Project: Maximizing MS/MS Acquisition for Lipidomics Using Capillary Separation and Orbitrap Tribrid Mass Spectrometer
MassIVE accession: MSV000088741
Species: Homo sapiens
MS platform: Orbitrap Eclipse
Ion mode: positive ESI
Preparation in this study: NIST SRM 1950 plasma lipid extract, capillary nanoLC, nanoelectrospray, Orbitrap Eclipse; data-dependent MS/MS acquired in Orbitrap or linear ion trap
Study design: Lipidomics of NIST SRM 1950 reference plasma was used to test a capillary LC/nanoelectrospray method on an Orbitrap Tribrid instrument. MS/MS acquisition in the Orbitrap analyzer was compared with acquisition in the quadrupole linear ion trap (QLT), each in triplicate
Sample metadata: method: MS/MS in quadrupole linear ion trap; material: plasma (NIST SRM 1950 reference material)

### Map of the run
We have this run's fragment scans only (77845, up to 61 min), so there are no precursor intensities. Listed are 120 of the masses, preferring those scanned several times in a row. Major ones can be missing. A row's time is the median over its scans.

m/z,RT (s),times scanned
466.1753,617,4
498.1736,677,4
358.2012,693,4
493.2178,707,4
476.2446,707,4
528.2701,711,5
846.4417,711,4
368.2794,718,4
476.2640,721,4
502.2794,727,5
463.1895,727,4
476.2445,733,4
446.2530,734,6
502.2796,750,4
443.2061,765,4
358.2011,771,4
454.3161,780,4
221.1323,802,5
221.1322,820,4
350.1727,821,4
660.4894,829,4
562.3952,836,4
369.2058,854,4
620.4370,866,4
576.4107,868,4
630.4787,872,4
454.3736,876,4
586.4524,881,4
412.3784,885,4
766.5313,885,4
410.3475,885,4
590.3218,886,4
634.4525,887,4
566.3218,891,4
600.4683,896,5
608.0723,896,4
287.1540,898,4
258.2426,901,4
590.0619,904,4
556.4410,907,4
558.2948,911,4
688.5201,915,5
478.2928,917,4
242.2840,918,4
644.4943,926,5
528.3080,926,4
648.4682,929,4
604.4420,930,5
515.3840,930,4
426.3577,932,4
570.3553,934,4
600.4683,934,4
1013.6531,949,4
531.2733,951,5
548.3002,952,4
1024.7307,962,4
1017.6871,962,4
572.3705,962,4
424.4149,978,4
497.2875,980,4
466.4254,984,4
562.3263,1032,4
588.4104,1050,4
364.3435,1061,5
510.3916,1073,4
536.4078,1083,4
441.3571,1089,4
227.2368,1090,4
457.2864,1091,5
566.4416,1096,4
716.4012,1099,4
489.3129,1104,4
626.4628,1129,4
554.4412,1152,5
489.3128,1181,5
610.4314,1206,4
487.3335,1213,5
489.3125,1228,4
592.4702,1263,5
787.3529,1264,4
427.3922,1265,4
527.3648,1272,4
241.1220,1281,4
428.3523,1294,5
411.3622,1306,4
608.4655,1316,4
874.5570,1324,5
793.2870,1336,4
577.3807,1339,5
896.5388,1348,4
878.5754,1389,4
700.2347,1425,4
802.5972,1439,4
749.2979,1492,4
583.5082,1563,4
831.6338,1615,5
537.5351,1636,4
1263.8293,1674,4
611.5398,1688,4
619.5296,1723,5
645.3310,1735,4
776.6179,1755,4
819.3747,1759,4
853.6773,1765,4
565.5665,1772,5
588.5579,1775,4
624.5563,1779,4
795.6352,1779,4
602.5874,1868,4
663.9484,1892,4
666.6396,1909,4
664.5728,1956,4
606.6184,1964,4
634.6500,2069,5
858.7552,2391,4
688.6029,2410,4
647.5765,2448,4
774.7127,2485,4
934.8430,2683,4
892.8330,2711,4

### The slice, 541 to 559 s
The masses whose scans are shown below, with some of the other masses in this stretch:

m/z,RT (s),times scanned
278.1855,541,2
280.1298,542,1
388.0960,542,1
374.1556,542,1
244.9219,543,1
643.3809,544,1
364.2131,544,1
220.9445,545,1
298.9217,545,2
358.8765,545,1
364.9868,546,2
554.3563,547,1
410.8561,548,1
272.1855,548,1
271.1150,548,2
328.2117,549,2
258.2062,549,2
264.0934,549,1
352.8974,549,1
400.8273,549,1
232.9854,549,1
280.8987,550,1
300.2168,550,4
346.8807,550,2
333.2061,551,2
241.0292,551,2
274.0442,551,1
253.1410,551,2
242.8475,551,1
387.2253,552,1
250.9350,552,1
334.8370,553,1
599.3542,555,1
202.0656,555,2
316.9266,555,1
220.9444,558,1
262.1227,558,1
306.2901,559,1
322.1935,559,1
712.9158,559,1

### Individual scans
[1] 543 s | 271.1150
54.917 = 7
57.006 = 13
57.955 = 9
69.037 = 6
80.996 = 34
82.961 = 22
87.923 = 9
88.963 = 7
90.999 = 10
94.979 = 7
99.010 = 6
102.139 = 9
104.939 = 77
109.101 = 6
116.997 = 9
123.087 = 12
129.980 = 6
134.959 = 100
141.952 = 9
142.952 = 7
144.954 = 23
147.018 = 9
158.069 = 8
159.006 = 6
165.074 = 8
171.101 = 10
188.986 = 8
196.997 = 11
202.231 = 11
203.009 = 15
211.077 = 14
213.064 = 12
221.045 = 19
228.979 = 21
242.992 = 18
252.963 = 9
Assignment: No confident match or formula.

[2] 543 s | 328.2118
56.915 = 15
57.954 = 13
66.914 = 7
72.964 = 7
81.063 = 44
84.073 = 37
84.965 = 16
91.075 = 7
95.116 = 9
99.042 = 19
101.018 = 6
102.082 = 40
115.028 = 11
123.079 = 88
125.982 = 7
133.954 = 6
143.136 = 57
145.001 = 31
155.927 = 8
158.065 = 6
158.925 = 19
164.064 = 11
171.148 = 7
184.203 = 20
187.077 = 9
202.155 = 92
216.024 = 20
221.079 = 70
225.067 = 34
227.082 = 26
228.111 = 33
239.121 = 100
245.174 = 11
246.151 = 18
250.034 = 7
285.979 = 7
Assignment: Tentative composition C17H30NO5+. Some main peaks are unassigned, so the spectrum may be mixed.

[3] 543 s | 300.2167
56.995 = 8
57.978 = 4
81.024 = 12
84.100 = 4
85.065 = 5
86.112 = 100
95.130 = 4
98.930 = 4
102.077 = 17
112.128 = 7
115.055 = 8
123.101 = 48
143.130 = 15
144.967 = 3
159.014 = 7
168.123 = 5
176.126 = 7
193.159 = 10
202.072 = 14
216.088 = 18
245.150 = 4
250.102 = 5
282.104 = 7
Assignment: Tentative composition C16H30NO4+. This scan alone may not settle the call. Some main peaks are unassigned, so the spectrum may be mixed.

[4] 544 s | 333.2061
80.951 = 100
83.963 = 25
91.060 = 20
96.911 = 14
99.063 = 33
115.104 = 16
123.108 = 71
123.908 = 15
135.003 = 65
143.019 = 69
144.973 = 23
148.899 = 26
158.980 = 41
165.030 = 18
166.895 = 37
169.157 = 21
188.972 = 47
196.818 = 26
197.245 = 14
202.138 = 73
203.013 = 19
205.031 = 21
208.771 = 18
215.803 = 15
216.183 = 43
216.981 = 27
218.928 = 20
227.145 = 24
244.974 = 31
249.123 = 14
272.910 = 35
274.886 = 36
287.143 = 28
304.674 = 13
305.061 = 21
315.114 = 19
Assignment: Tentative composition C20H29O4+. Some main peaks are unassigned, so the spectrum may be mixed.

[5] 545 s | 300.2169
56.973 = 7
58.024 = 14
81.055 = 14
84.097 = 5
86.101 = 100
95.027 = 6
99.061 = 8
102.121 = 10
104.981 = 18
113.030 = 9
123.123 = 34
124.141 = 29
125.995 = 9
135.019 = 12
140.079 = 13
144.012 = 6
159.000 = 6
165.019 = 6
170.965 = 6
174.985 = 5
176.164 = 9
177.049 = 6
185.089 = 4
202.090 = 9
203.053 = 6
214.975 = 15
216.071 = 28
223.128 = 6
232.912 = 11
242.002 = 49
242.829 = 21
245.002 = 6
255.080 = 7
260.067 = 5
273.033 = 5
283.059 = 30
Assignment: Tentative composition C16H30NO4+. Some main peaks are unassigned, so the spectrum may be mixed.

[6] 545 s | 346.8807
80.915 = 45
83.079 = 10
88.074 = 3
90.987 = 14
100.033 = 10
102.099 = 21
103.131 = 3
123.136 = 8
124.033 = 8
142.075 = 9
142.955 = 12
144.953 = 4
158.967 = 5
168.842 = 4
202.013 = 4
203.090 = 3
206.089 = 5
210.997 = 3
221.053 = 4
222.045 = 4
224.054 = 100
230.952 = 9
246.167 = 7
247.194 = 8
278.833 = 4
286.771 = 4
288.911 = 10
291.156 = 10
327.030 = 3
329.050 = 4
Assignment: Reads as inorganic or metal-containing ion. This scan alone may not settle the call.

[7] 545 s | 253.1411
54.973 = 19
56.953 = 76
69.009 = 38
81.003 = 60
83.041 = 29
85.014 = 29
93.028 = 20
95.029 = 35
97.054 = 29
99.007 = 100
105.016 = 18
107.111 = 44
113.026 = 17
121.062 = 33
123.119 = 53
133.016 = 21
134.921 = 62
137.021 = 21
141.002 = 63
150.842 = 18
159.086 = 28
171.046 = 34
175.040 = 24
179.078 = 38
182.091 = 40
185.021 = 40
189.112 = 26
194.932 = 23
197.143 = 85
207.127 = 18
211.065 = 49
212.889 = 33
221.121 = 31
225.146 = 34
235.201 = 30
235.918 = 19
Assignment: Tentative composition C12H22NaO4+.

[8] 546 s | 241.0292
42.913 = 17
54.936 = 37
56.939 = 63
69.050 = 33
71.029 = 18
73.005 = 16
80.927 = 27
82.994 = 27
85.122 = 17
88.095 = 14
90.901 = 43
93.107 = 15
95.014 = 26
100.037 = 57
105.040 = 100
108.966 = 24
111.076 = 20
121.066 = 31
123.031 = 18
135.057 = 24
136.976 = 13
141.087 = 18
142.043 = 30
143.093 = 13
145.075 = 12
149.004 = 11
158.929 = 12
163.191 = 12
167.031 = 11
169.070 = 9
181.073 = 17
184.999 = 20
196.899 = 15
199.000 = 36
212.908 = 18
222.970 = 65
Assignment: No annotation.

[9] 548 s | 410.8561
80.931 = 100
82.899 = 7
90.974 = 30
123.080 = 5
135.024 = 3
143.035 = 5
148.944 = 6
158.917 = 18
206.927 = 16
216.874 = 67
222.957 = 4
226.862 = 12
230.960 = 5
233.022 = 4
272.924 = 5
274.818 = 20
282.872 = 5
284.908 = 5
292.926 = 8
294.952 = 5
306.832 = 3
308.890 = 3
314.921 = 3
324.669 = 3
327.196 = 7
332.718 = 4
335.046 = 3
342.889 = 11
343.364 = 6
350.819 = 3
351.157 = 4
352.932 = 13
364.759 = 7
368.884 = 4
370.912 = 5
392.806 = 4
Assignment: Reads as inorganic or metal-containing ion.

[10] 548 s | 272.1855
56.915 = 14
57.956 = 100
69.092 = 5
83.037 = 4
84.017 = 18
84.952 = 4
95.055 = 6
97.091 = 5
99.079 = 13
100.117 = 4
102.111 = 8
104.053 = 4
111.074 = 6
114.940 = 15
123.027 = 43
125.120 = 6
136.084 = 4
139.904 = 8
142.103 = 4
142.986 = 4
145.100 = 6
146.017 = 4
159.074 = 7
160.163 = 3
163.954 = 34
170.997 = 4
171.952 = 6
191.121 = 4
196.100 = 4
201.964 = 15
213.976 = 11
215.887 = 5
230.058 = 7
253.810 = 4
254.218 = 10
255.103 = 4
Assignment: Ion formula C14H26NO4+; adduct and structure open. This scan alone may not settle the call. Some main peaks are unassigned, so the spectrum may be mixed.

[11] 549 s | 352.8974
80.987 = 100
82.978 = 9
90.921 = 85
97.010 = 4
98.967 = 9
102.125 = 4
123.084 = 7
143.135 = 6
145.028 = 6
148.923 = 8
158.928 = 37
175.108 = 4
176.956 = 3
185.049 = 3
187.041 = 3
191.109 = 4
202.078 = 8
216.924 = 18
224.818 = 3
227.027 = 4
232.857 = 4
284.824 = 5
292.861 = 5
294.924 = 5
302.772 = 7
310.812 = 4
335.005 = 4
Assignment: Reads as inorganic or metal-containing ion.

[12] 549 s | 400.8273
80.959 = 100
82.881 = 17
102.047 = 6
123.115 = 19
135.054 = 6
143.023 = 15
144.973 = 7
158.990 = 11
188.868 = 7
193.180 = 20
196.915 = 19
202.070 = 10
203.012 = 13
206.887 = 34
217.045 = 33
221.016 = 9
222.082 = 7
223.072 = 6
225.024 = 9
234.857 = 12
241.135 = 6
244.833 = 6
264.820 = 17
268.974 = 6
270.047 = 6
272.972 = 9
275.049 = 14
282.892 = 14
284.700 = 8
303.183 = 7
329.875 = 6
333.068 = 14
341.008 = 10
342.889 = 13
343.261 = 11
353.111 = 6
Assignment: Reads as inorganic or metal-containing ion. This scan alone may not settle the call.

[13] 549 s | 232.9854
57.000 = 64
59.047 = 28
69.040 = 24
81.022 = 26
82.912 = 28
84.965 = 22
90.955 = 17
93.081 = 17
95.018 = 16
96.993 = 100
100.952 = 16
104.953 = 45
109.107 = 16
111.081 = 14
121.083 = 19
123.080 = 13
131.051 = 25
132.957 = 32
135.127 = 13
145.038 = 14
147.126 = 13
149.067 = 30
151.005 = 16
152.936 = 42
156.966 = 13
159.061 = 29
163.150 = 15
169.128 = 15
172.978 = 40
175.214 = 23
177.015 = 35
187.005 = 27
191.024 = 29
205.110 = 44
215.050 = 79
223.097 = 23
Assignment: Unassigned.

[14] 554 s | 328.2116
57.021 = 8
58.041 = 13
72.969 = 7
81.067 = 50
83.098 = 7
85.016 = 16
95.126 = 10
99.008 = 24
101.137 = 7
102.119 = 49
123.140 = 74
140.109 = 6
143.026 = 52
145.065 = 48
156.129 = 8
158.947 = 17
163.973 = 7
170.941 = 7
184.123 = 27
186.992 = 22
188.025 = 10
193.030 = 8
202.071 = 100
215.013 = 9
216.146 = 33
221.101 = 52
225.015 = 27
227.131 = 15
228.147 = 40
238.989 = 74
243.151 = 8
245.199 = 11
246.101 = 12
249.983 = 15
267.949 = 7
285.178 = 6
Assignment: Tentative composition C17H30NO5+. Some main peaks are unassigned, so the spectrum may be mixed.

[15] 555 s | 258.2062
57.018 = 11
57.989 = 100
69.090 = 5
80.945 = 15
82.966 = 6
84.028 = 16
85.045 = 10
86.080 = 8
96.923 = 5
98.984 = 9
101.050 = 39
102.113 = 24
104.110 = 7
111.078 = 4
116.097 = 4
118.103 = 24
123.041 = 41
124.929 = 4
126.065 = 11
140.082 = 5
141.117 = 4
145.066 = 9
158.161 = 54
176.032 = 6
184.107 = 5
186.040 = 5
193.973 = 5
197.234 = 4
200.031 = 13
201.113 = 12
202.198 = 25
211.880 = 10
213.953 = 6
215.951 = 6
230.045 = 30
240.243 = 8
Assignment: Tentative composition C14H28NO3+. Some main peaks are unassigned, so the spectrum may be mixed.

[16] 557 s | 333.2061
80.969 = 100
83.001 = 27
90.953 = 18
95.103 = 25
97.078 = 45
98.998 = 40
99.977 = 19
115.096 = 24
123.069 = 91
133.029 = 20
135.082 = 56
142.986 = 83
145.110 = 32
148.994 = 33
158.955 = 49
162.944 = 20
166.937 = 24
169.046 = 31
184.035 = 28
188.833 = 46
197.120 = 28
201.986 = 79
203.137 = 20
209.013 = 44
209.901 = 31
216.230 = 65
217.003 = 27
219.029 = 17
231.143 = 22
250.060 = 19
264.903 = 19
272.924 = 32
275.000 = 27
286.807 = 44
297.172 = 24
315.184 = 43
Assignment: Tentative composition C20H29O4+. Some main peaks are unassigned, so the spectrum may be mixed.

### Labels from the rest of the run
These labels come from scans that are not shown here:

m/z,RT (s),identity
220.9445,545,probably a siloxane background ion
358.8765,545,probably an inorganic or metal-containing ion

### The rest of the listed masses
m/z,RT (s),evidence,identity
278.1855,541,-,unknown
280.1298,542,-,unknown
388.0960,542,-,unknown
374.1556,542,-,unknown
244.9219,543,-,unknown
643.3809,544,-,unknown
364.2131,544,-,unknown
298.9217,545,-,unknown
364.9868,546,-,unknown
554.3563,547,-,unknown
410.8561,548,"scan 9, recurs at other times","probably an inorganic or metal-containing ion (perhaps background, or a peak's tail)"
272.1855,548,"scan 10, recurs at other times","probably C14H26NO4+ (the spectrum may be mixed) (perhaps background, or a peak's tail)"
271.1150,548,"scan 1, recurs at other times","unknown (perhaps background, or a peak's tail)"
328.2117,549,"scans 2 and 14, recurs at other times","tentatively C17H30NO5+ (the spectrum may be mixed) (perhaps background, or a peak's tail)"
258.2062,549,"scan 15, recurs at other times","tentatively C14H28NO3+ (the spectrum may be mixed) (perhaps background, or a peak's tail)"
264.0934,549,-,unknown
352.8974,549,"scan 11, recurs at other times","probably an inorganic or metal-containing ion (perhaps background, or a peak's tail)"
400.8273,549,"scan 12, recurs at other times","probably an inorganic or metal-containing ion (perhaps background, or a peak's tail)"
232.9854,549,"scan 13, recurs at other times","unknown (perhaps background, or a peak's tail)"
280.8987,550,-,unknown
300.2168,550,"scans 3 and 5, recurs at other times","tentatively C16H30NO4+ (the spectrum may be mixed) (perhaps background, or a peak's tail)"
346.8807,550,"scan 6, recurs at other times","probably an inorganic or metal-containing ion (perhaps background, or a peak's tail)"
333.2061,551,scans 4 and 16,tentatively C20H29O4+ (the spectrum may be mixed)
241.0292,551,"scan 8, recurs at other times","unknown (perhaps background, or a peak's tail)"
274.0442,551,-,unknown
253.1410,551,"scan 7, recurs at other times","tentatively C12H22NaO4+ (perhaps background, or a peak's tail)"
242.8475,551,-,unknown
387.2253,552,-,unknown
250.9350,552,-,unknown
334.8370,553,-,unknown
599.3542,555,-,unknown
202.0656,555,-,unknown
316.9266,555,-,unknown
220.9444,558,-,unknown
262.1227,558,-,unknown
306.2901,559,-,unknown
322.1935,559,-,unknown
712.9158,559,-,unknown